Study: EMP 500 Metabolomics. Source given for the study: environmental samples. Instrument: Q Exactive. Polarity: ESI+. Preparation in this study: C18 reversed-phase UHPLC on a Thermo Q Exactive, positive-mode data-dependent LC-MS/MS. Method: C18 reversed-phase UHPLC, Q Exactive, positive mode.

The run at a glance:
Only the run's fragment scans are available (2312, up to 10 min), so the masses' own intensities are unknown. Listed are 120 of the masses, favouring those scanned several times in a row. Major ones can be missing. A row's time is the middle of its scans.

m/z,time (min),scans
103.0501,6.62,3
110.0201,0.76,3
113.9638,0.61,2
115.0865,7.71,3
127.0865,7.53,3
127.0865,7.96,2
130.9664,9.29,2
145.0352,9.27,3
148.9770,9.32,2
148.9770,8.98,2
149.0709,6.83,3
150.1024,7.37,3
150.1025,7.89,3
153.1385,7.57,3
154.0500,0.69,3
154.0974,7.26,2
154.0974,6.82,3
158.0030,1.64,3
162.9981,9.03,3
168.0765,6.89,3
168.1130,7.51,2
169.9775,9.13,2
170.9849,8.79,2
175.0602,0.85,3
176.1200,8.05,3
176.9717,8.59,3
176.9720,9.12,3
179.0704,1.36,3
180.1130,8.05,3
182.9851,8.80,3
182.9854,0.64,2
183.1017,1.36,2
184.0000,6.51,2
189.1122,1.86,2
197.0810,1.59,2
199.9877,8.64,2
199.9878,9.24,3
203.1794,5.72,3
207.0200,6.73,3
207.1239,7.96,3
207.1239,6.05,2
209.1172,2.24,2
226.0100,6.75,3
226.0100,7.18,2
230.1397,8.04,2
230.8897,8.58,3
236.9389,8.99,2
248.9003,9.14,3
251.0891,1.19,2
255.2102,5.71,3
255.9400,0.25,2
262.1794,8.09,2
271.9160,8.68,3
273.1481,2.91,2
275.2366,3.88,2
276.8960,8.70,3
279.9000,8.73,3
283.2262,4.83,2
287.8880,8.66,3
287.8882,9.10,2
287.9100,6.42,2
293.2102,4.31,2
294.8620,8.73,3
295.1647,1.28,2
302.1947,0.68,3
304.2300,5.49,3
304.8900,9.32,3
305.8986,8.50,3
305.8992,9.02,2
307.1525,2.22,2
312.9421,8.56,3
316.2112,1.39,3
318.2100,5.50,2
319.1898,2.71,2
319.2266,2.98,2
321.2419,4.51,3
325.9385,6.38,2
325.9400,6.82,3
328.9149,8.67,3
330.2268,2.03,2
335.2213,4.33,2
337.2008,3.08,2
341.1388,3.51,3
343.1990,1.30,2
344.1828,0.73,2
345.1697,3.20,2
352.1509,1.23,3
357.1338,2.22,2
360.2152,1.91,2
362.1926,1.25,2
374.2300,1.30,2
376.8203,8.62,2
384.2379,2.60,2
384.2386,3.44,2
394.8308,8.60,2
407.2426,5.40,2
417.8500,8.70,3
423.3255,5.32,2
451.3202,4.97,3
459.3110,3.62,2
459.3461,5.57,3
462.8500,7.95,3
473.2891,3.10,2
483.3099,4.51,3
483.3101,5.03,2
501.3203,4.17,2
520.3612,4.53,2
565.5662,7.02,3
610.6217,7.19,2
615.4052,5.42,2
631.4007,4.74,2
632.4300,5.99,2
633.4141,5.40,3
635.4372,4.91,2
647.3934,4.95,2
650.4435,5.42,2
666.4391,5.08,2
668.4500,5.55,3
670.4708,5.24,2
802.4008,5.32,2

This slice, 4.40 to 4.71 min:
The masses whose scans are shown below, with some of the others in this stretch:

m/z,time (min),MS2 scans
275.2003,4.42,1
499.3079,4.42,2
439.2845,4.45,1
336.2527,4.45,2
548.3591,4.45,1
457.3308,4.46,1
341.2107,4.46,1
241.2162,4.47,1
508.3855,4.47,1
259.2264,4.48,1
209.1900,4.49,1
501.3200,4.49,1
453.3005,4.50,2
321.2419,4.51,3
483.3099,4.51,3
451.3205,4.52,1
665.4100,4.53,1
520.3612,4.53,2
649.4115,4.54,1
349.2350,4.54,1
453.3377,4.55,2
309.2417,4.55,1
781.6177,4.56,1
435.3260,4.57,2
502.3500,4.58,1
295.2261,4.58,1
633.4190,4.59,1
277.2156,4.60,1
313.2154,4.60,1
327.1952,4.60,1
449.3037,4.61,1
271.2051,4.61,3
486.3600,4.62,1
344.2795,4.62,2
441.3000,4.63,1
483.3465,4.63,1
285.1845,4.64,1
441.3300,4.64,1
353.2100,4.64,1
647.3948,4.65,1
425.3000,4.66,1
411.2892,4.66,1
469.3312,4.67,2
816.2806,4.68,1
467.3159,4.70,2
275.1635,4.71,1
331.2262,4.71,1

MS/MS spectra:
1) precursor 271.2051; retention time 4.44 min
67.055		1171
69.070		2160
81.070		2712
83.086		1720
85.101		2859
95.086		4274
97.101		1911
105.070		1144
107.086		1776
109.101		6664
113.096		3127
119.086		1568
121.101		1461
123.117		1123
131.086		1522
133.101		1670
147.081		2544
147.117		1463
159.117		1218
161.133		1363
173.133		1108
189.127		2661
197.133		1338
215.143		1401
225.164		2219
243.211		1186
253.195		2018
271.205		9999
The ion is C19H27O+.
Peak assignments:
- m/z 67.055 C5H7+
- m/z 69.070 C5H9+
- m/z 81.070 C6H9+ (loss of C13H18O)
- m/z 83.086 C6H11+ (loss of C13H16O)
- m/z 85.101 C6H13+ (loss of C13H14O)
- m/z 95.086 C7H11+ (loss of C12H16O)
- m/z 97.101 C7H13+ (loss of C12H14O)
- m/z 105.070 C8H9+ (loss of C11H18O)
- m/z 107.086 C8H11+ (loss of C11H16O)
- m/z 109.101 C8H13+ (loss of C11H14O)
- m/z 113.096 C7H13O+ (loss of C12H14)
- m/z 119.086 C9H11+ (loss of C10H16O)
- m/z 123.117 C9H15+ (loss of C10H12O)
- m/z 147.081 C10H11O+ (loss of C9H16)
- m/z 161.133 C12H17+ (loss of C7H10O)
- m/z 173.133 C13H17+ (loss of C6H10O)
- m/z 189.127 C13H17O+ (loss of C6H10)
- m/z 197.133 C15H17+ (loss of C4H10O)
- m/z 215.143 C15H19O+ (loss of C4H8)
- m/z 225.164 C17H21+ (loss of C2H6O)
- m/z 243.211 C18H27+ (loss of CO)
- m/z 253.195 C19H25+ (loss of H2O)
- m/z 271.205 C19H27O+ (precursor)

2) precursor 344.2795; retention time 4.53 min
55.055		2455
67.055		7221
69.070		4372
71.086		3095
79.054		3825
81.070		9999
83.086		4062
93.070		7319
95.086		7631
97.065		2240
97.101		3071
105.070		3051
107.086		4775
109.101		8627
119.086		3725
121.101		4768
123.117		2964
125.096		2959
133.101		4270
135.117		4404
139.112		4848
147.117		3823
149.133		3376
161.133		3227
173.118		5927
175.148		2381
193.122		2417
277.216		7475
The ion is C19H38NO4+. Class: Fatty Acyls.
Peak assignments:
- m/z 55.055 C4H7+
- m/z 67.055 C5H7+
- m/z 69.070 C5H9+
- m/z 71.086 C5H11+
- m/z 79.054 C6H7+
- m/z 81.070 C6H9+
- m/z 83.086 C6H11+
- m/z 93.070 C7H9+
- m/z 95.086 C7H11+
- m/z 97.065 C6H9O+
- m/z 97.101 C7H13+
- m/z 105.070 C8H9+
- m/z 107.086 C8H11+
- m/z 109.101 C8H13+
- m/z 119.086 C9H11+
- m/z 123.117 C9H15+
- m/z 125.096 C8H13O+
- m/z 135.117 C10H15+
- m/z 139.112 C9H15O+
- m/z 149.133 C11H17+
- m/z 161.133 C12H17+
- m/z 173.118 C9H17O3+ (loss of C10H21NO)
- m/z 175.148 C13H19+
- m/z 277.216 C18H29O2+

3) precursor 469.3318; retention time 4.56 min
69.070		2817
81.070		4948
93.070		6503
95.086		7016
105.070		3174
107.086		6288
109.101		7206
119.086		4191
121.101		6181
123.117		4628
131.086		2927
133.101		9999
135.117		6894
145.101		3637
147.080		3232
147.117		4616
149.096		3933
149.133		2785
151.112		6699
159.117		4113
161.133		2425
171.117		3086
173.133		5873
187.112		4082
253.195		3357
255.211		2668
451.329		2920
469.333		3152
Ion C30H45O4+, likely [M+H]+ of C30H44O4; structure open. Class: Prenol lipids.
Peak assignments:
- m/z 69.070 C5H9+
- m/z 81.070 C6H9+
- m/z 93.070 C7H9+
- m/z 95.086 C7H11+
- m/z 105.070 C8H9+
- m/z 107.086 C8H11+
- m/z 109.101 C8H13+
- m/z 119.086 C9H11+
- m/z 123.117 C9H15+
- m/z 135.117 C10H15+
- m/z 147.080 C10H11O+
- m/z 149.096 C10H13O+
- m/z 149.133 C11H17+
- m/z 151.112 C10H15O+
- m/z 161.133 C12H17+
- m/z 171.117 C13H15+
- m/z 173.133 C13H17+
- m/z 187.112 C13H15O+
- m/z 253.195 C19H25+
- m/z 255.211 C19H27+
- m/z 469.333 C30H45O4+ (precursor)

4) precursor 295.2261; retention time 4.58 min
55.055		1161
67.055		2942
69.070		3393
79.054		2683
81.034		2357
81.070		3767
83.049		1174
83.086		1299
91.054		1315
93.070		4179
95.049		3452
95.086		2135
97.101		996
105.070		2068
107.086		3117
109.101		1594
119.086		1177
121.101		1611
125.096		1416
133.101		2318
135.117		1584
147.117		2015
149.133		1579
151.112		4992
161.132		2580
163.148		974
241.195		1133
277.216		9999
A weak lead: FA 18:3;O, C18H30O3, [M+H]+.
Peak assignments:
- m/z 55.055 C4H7+
- m/z 67.055 C5H7+
- m/z 69.070 C5H9+
- m/z 79.054 C6H7+
- m/z 81.034 C5H5O+
- m/z 81.070 C6H9+
- m/z 83.049 C5H7O+
- m/z 83.086 C6H11+
- m/z 91.054 C7H7+
- m/z 93.070 C7H9+
- m/z 95.049 C6H7O+
- m/z 95.086 C7H11+
- m/z 97.101 C7H13+ (loss of C11H18O3)
- m/z 105.070 C8H9+ (loss of C10H22O3)
- m/z 107.086 C8H11+ (loss of C10H20O3)
- m/z 109.101 C8H13+ (loss of C10H18O3)
- m/z 119.086 C9H11+ (loss of C9H20O3)
- m/z 125.096 C8H13O+ (loss of C10H18O2)
- m/z 135.117 C10H15+ (loss of C8H16O3)
- m/z 149.133 C11H17+ (loss of C7H14O3)
- m/z 151.112 C10H15O+ (loss of C8H16O2)
- m/z 161.132 C12H17+ (loss of C6H14O3)
- m/z 163.148 C12H19+ (loss of C6H12O3)
- m/z 241.195 C18H25+ (loss of 3 H2O)
- m/z 277.216 C18H29O2+ (loss of H2O)

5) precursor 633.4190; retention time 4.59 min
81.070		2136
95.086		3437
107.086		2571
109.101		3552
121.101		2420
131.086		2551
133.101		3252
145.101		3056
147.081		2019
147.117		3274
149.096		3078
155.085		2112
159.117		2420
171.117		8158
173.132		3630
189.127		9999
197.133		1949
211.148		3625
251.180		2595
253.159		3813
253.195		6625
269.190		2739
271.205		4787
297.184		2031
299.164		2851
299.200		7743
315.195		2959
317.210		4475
Best ion formula, uncertain: C40H57O6+.
Peak assignments:
- m/z 81.070 C6H9+
- m/z 95.086 C7H11+
- m/z 107.086 C8H11+
- m/z 109.101 C8H13+
- m/z 147.081 C10H11O+
- m/z 149.096 C10H13O+
- m/z 155.085 C12H11+
- m/z 171.117 C13H15+
- m/z 173.132 C13H17+
- m/z 189.127 C13H17O+
- m/z 197.133 C15H17+
- m/z 211.148 C16H19+
- m/z 251.180 C19H23+
- m/z 253.159 C18H21O+
- m/z 253.195 C19H25+
- m/z 269.190 C19H25O+
- m/z 271.205 C19H27O+
- m/z 297.184 C20H25O2+
- m/z 299.164 C19H23O3+
- m/z 299.200 C20H27O2+
- m/z 315.195 C20H27O3+
- m/z 317.210 C20H29O3+

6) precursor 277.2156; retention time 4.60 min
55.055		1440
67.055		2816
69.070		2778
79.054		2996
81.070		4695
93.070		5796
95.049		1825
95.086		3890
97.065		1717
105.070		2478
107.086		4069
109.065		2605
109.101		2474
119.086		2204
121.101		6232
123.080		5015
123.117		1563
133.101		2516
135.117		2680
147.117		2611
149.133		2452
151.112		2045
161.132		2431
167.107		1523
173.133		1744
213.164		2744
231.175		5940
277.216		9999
Elutes with scan 4, and together they fit one molecule, C18H30O3, as [M+H]+ there and [M+H-H2O]+ here. That would make the ion C18H29O2+.
Peak assignments:
- m/z 55.055 C4H7+
- m/z 67.055 C5H7+
- m/z 69.070 C5H9+
- m/z 79.054 C6H7+ (loss of C12H22O2)
- m/z 81.070 C6H9+ (loss of C12H20O2)
- m/z 93.070 C7H9+ (loss of C11H20O2)
- m/z 95.049 C6H7O+ (loss of C12H22O)
- m/z 95.086 C7H11+ (loss of C11H18O2)
- m/z 97.065 C6H9O+ (loss of C12H20O)
- m/z 105.070 C8H9+ (loss of C10H20O2)
- m/z 107.086 C8H11+ (loss of C10H18O2)
- m/z 109.065 C7H9O+ (loss of C11H20O)
- m/z 109.101 C8H13+ (loss of C10H16O2)
- m/z 119.086 C9H11+ (loss of C9H18O2)
- m/z 123.080 C8H11O+ (loss of C10H18O)
- m/z 123.117 C9H15+ (loss of C9H14O2)
- m/z 135.117 C10H15+ (loss of C8H14O2)
- m/z 149.133 C11H17+ (loss of C7H12O2)
- m/z 151.112 C10H15O+ (loss of C8H14O)
- m/z 161.132 C12H17+ (loss of C6H12O2)
- m/z 167.107 C10H15O2+ (loss of C8H14)
- m/z 173.133 C13H17+ (loss of C5H12O2)
- m/z 213.164 C16H21+
- m/z 231.175 C16H23O+ (loss of C2H6O)
- m/z 277.216 C18H29O2+ (precursor)

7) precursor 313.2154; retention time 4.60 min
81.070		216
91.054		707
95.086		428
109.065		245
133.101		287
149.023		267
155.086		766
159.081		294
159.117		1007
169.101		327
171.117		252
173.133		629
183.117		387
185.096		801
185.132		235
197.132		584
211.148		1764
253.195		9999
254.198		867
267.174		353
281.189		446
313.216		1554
[M+H-H2O]+ of C21H30O3; a weak lead is COC(=O)C1(C)CCCC2(C)c3ccc(C(C)C)cc3C(O)CC12 or something close to it. Class: Prenol lipids.
Peak assignments:
- m/z 91.054 C7H7+
- m/z 95.086 C7H11+
- m/z 155.086 C12H11+ (loss of C9H18O2)
- m/z 173.133 C13H17+ (loss of C8H12O2)
- m/z 185.096 C13H13O+ (loss of C8H16O)
- m/z 197.132 C15H17+ (loss of C6H12O2)
- m/z 211.148 C16H19+ (loss of C5H10O2)
- m/z 253.195 C19H25+ (loss of C2H4O2)
- m/z 281.189 C20H25O+ (loss of CH4O)
- m/z 313.216 C21H29O2+ (precursor)
Structure candidates for C21H30O3 [M+H-H2O]+, most likely first:
- COC(=O)C1(C)CCCC2(C)c3ccc(C(C)C)cc3C(O)CC12: 0.28
- something else: 0.72

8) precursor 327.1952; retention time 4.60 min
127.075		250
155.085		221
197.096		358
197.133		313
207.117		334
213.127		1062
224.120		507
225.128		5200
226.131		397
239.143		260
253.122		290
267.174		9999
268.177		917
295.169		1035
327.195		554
Ion C21H27O3+, likely [M+H]+ of C21H26O3; structure open. Class: Prenol lipids.
Peak assignments:
- m/z 213.127 C15H17O+ (loss of C6H10O2)
- m/z 225.128 C16H17O+ (loss of C5H10O2)
- m/z 267.174 C19H23O+ (loss of C2H4O2)
- m/z 295.169 C20H23O2+ (loss of CH4O)
- m/z 327.195 C21H27O3+ (precursor)
Structure candidates, most likely first:
- COC(=O)C1(C)CCCC2(C)C1=CC(=O)c1cc(C(C)C)ccc12 as [M+H]+: 0.44
- COC(=O)C1(C)CCCC2(C)c3ccc(C(C)C)cc3C(=O)C(O)C12 as [M+H-H2O]+: 0.16
- something else: 0.40

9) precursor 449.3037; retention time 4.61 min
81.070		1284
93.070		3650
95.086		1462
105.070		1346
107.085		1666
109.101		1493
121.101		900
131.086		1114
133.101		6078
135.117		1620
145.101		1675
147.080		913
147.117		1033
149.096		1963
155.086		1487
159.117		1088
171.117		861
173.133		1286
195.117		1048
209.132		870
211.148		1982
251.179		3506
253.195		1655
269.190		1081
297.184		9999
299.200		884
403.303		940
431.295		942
The ion is C30H41O3+.
Peak assignments:
- m/z 81.070 C6H9+
- m/z 93.070 C7H9+
- m/z 95.086 C7H11+
- m/z 105.070 C8H9+
- m/z 107.085 C8H11+
- m/z 109.101 C8H13+
- m/z 135.117 C10H15+
- m/z 147.080 C10H11O+
- m/z 149.096 C10H13O+
- m/z 155.086 C12H11+
- m/z 171.117 C13H15+
- m/z 173.133 C13H17+
- m/z 195.117 C15H15+
- m/z 209.132 C16H17+
- m/z 211.148 C16H19+
- m/z 251.179 C19H23+ (loss of C11H18O3)
- m/z 253.195 C19H25+ (loss of C11H16O3)
- m/z 269.190 C19H25O+ (loss of C11H16O2)
- m/z 297.184 C20H25O2+ (loss of C10H16O)
- m/z 299.200 C20H27O2+ (loss of C10H14O)
- m/z 431.295 C30H39O2+ (loss of H2O)

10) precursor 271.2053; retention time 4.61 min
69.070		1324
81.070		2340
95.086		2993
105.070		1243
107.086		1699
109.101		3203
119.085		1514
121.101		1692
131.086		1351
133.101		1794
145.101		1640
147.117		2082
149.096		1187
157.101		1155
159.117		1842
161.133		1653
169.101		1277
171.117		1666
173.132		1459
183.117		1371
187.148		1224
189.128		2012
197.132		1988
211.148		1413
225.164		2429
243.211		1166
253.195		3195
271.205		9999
The ion is C19H27O+.
Peak assignments:
- m/z 69.070 C5H9+
- m/z 81.070 C6H9+ (loss of C13H18O)
- m/z 95.086 C7H11+ (loss of C12H16O)
- m/z 105.070 C8H9+ (loss of C11H18O)
- m/z 107.086 C8H11+ (loss of C11H16O)
- m/z 109.101 C8H13+ (loss of C11H14O)
- m/z 119.085 C9H11+ (loss of C10H16O)
- m/z 149.096 C10H13O+ (loss of C9H14)
- m/z 157.101 C12H13+ (loss of C7H14O)
- m/z 161.133 C12H17+ (loss of C7H10O)
- m/z 169.101 C13H13+ (loss of C6H14O)
- m/z 171.117 C13H15+ (loss of C6H12O)
- m/z 173.132 C13H17+ (loss of C6H10O)
- m/z 183.117 C14H15+ (loss of C5H12O)
- m/z 187.148 C14H19+ (loss of C5H8O)
- m/z 189.128 C13H17O+ (loss of C6H10)
- m/z 197.132 C15H17+ (loss of C4H10O)
- m/z 211.148 C16H19+ (loss of C3H8O)
- m/z 225.164 C17H21+ (loss of C2H6O)
- m/z 243.211 C18H27+ (loss of CO)
- m/z 253.195 C19H25+ (loss of H2O)
- m/z 271.205 C19H27O+ (precursor)

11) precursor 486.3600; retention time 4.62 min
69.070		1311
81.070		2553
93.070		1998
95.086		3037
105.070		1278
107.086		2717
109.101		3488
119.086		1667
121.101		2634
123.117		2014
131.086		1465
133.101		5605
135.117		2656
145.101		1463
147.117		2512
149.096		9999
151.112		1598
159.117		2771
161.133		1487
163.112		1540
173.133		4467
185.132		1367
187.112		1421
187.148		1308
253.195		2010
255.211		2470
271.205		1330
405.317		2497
Best ion formula, uncertain: C30H48NO4+. Another ion of the same compound would help confirm this.
Peak assignments:
- m/z 69.070 C5H9+
- m/z 81.070 C6H9+
- m/z 93.070 C7H9+
- m/z 95.086 C7H11+
- m/z 105.070 C8H9+
- m/z 107.086 C8H11+
- m/z 109.101 C8H13+
- m/z 119.086 C9H11+
- m/z 123.117 C9H15+
- m/z 135.117 C10H15+
- m/z 149.096 C10H13O+
- m/z 151.112 C10H15O+
- m/z 161.133 C12H17+
- m/z 163.112 C11H15O+
- m/z 173.133 C13H17+
- m/z 185.132 C14H17+
- m/z 187.112 C13H15O+
- m/z 187.148 C14H19+
- m/z 253.195 C19H25+
- m/z 255.211 C19H27+
- m/z 271.205 C19H27O+
- m/z 405.317 C29H41O+

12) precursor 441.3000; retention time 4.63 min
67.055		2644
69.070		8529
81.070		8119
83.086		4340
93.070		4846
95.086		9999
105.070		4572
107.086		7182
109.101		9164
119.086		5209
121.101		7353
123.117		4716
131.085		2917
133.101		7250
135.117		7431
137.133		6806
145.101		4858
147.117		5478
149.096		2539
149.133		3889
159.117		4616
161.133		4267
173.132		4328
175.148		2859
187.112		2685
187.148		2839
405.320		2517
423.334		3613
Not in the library, but it fragments like Zizyberanalic acid (C=C(C)C1CCC2(C(=O)O)CCC3(C)C(CCC4C5(C)C(C=O)C(O)C(C)(C)C5CCC43C)C12) offset by -30.0470 = -C2H6. So [M+H]+ of C28H40O4. The scaffold is a hypothesis.
Peak assignments:
- m/z 67.055 C5H7+
- m/z 69.070 C5H9+
- m/z 81.070 C6H9+
- m/z 83.086 C6H11+
- m/z 93.070 C7H9+
- m/z 95.086 C7H11+
- m/z 105.070 C8H9+
- m/z 107.086 C8H11+
- m/z 109.101 C8H13+
- m/z 119.086 C9H11+
- m/z 123.117 C9H15+
- m/z 135.117 C10H15+
- m/z 149.096 C10H13O+
- m/z 149.133 C11H17+
- m/z 161.133 C12H17+
- m/z 173.132 C13H17+
- m/z 175.148 C13H19+
- m/z 187.148 C14H19+

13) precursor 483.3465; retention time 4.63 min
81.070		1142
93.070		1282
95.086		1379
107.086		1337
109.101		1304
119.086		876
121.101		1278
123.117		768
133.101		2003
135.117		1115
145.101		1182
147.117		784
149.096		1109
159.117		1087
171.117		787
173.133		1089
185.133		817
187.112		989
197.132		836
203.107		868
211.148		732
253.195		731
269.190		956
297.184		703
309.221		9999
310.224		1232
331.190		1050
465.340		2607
The ion is C31H47O4+.
Peak assignments:
- m/z 81.070 C6H9+
- m/z 93.070 C7H9+
- m/z 95.086 C7H11+
- m/z 107.086 C8H11+
- m/z 109.101 C8H13+
- m/z 119.086 C9H11+
- m/z 123.117 C9H15+
- m/z 135.117 C10H15+
- m/z 149.096 C10H13O+
- m/z 171.117 C13H15+
- m/z 173.133 C13H17+
- m/z 185.133 C14H17+
- m/z 187.112 C13H15O+
- m/z 197.132 C15H17+
- m/z 203.107 C13H15O2+
- m/z 211.148 C16H19+
- m/z 253.195 C19H25+
- m/z 269.190 C19H25O+
- m/z 297.184 C20H25O2+ (loss of C11H22O2)
- m/z 309.221 C22H29O+ (loss of C9H18O3)
- m/z 331.190 C20H27O4+ (loss of C11H20)

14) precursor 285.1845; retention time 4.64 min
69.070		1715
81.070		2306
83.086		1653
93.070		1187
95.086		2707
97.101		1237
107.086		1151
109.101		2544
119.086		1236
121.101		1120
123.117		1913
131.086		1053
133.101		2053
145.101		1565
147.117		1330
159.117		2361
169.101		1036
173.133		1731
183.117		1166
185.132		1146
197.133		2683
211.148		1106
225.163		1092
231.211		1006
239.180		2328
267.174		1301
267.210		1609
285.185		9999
The ion is C19H25O2+.
Peak assignments:
- m/z 69.070 C5H9+
- m/z 81.070 C6H9+
- m/z 83.086 C6H11+
- m/z 93.070 C7H9+ (loss of C12H16O2)
- m/z 95.086 C7H11+ (loss of C12H14O2)
- m/z 97.101 C7H13+ (loss of C12H12O2)
- m/z 107.086 C8H11+ (loss of C11H14O2)
- m/z 109.101 C8H13+ (loss of C11H12O2)
- m/z 119.086 C9H11+ (loss of C10H14O2)
- m/z 123.117 C9H15+ (loss of C10H10O2)
- m/z 169.101 C13H13+ (loss of C6H12O2)
- m/z 173.133 C13H17+ (loss of C6H8O2)
- m/z 183.117 C14H15+ (loss of C5H10O2)
- m/z 185.132 C14H17+ (loss of C5H8O2)
- m/z 197.133 C15H17+ (loss of C4H8O2)
- m/z 211.148 C16H19+ (loss of C3H6O2)
- m/z 225.163 C17H21+ (loss of C2H4O2)
- m/z 239.180 C18H23+ (loss of CH2O2)
- m/z 267.174 C19H23O+ (loss of H2O)
- m/z 285.185 C19H25O2+ (precursor)

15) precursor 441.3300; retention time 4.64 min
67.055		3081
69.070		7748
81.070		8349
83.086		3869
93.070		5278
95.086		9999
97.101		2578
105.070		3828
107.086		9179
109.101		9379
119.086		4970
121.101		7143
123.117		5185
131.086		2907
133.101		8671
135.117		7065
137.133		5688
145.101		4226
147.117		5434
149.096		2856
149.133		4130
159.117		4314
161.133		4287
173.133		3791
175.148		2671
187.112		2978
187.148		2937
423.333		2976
Candidate ion formulas, none certain: C24H45N2O5+, score 0.21. Fragments with one fitting formula: 173.133 C13H17+, 161.133 C12H17+, 149.133 C11H17+, 149.096 C10H13O+, 137.133 C10H17+, 135.117 C10H15+, 123.117 C9H15+, 119.086 C9H11+, 109.101 C8H13+, 107.086 C8H11+, 105.070 C8H9+, 97.101 C7H13+, 95.086 C7H11+, 93.070 C7H9+, 83.086 C6H11+, 81.070 C6H9+, 69.070 C5H9+, 67.055 C5H7+.

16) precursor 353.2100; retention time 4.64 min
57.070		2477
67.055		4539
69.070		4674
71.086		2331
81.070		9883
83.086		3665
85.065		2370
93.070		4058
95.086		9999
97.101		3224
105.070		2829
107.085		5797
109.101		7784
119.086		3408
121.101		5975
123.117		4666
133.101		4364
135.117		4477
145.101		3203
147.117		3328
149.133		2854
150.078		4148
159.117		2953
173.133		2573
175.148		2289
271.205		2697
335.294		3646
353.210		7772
Best ion formula, uncertain: C21H30NaO3+. Another ion of the same compound would help confirm this.
Peak assignments:
- m/z 57.070 C4H9+
- m/z 67.055 C5H7+
- m/z 69.070 C5H9+
- m/z 71.086 C5H11+
- m/z 81.070 C6H9+
- m/z 83.086 C6H11+
- m/z 85.065 C5H9O+
- m/z 93.070 C7H9+
- m/z 95.086 C7H11+
- m/z 97.101 C7H13+
- m/z 105.070 C8H9+
- m/z 107.085 C8H11+
- m/z 109.101 C8H13+
- m/z 119.086 C9H11+
- m/z 123.117 C9H15+
- m/z 135.117 C10H15+
- m/z 149.133 C11H17+
- m/z 173.133 C13H17+ (loss of C8H13NaO3)
- m/z 175.148 C13H19+ (loss of C8H11NaO3)
- m/z 271.205 C19H27O+ (loss of C2H3NaO2)
- m/z 353.210 C21H30NaO3+ (precursor)

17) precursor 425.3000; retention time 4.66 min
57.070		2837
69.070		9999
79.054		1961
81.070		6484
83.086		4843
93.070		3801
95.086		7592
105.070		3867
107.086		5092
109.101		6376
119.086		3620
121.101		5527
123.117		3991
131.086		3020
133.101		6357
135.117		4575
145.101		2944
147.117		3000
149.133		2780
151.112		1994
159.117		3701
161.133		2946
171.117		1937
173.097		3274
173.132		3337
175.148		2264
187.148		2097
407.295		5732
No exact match. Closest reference: 3Beta-Hydroxy-23,24-Bisnorchol-5-Enic Acid, CC(C(=O)O)C1CCC2C3CC=C4CC(O)CCC4(C)C3CCC12C ([M+Na]+ 369.2400), shifted by +56.0626 (+C4H8). So [M+Na]+ of C26H42O3. The formula is firmer than the structure.
Peak assignments:
- m/z 57.070 C4H9+
- m/z 69.070 C5H9+
- m/z 79.054 C6H7+
- m/z 81.070 C6H9+
- m/z 83.086 C6H11+
- m/z 93.070 C7H9+
- m/z 95.086 C7H11+
- m/z 105.070 C8H9+
- m/z 107.086 C8H11+
- m/z 109.101 C8H13+
- m/z 119.086 C9H11+
- m/z 123.117 C9H15+
- m/z 135.117 C10H15+
- m/z 149.133 C11H17+
- m/z 161.133 C12H17+
- m/z 173.132 C13H17+
- m/z 175.148 C13H19+
- m/z 187.148 C14H19+

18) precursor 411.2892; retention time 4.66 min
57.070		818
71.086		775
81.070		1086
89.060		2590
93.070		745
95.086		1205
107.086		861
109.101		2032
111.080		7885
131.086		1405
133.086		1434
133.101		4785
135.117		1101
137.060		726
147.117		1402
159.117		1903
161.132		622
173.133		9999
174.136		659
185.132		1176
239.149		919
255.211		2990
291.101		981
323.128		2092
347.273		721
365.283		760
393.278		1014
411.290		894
Ion C27H39O3+, likely [M+H]+ of C27H38O3; structure open.
Peak assignments:
- m/z 57.070 C4H9+
- m/z 71.086 C5H11+
- m/z 81.070 C6H9+
- m/z 93.070 C7H9+
- m/z 95.086 C7H11+
- m/z 107.086 C8H11+
- m/z 109.101 C8H13+
- m/z 111.080 C7H11O+
- m/z 135.117 C10H15+
- m/z 137.060 C8H9O2+
- m/z 161.132 C12H17+
- m/z 173.133 C13H17+
- m/z 185.132 C14H17+
- m/z 255.211 C19H27+ (loss of C8H12O3)
- m/z 347.273 C26H35+ (loss of CH2O2 + H2O)
- m/z 365.283 C26H37O+ (loss of CH2O2)
- m/z 393.278 C27H37O2+ (loss of H2O)
- m/z 411.290 C27H39O3+ (precursor)

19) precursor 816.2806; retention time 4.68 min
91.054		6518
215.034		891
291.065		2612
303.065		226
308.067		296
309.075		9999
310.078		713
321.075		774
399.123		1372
Best ion formula, uncertain: C50H42NO10+.
Peak assignments:
- m/z 91.054 C7H7+
- m/z 215.034 C12H7O4+
- m/z 291.065 C18H11O4+
- m/z 309.075 C18H13O5+
- m/z 321.075 C19H13O5+
- m/z 399.123 C25H19O5+
Structure candidates for C50H38O10 [M+NH4]+, most likely first:
- O=C(Cc1ccccc1)Oc1c(OC(=O)Cc2ccccc2)c(-c2ccc(O)cc2)c(OC(=O)Cc2ccccc2)c(OC(=O)Cc2ccccc2)c1-c1ccc(O)cc1: 0.45
- something else: 0.55

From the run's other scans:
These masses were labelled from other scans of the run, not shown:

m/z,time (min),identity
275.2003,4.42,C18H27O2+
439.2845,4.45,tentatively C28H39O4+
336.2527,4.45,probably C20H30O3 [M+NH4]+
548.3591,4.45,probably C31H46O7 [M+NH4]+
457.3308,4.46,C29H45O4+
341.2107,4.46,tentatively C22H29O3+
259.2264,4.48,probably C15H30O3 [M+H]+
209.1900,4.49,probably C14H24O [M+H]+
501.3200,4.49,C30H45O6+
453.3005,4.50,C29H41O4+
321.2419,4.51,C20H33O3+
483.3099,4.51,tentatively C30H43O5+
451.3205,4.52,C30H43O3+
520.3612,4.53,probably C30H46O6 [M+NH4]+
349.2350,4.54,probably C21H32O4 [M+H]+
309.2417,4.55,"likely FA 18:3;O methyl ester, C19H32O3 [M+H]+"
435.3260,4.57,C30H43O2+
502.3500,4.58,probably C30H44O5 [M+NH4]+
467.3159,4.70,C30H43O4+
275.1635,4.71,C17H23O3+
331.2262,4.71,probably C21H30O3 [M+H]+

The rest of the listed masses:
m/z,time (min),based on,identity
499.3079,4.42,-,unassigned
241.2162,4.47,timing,probably [M+H-H2O]+ of the molecule that gives 259.2264 (C15H30O3)
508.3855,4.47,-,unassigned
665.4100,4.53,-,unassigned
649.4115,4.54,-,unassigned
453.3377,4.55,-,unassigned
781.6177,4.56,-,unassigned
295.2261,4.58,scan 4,"tentatively FA 18:3;O, C18H30O3 [M+H]+"
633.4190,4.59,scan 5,tentatively C40H57O6+
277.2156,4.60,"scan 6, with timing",probably [M+H-H2O]+ of the molecule that gives 295.2261 (tentatively FA 18:3;O)
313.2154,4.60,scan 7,"tentatively COC(=O)C1(C)CCCC2(C)c3ccc(C(C)C)cc3C(O)CC12 or an isomer, C21H30O3 [M+H-H2O]+"
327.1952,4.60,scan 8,probably C21H26O3 [M+H]+
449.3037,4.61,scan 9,C30H41O3+
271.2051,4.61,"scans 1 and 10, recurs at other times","C19H27O+ (perhaps background, or a peak's tail)"
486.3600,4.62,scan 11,tentatively C30H48NO4+
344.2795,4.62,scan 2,C19H38NO4+
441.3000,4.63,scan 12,probably C28H40O4 [M+H]+
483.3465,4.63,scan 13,C31H47O4+
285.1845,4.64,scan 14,C19H25O2+
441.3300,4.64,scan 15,unassigned
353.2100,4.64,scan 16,tentatively C21H30NaO3+
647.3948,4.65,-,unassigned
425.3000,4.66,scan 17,probably C26H42O3 [M+Na]+
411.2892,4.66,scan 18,probably C27H38O3 [M+H]+
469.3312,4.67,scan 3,probably C30H44O4 [M+H]+
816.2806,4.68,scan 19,tentatively C50H42NO10+

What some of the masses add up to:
- At 4.48 min, 2 masses probably come from one molecule, C15H30O3: 259.2264 [M+H]+ and 241.2162 [M+H-H2O]+.
- At 4.58 min, 2 masses probably come from one molecule, tentatively FA 18:3;O (C18H30O3): 295.2261 [M+H]+ and 277.2156 [M+H-H2O]+.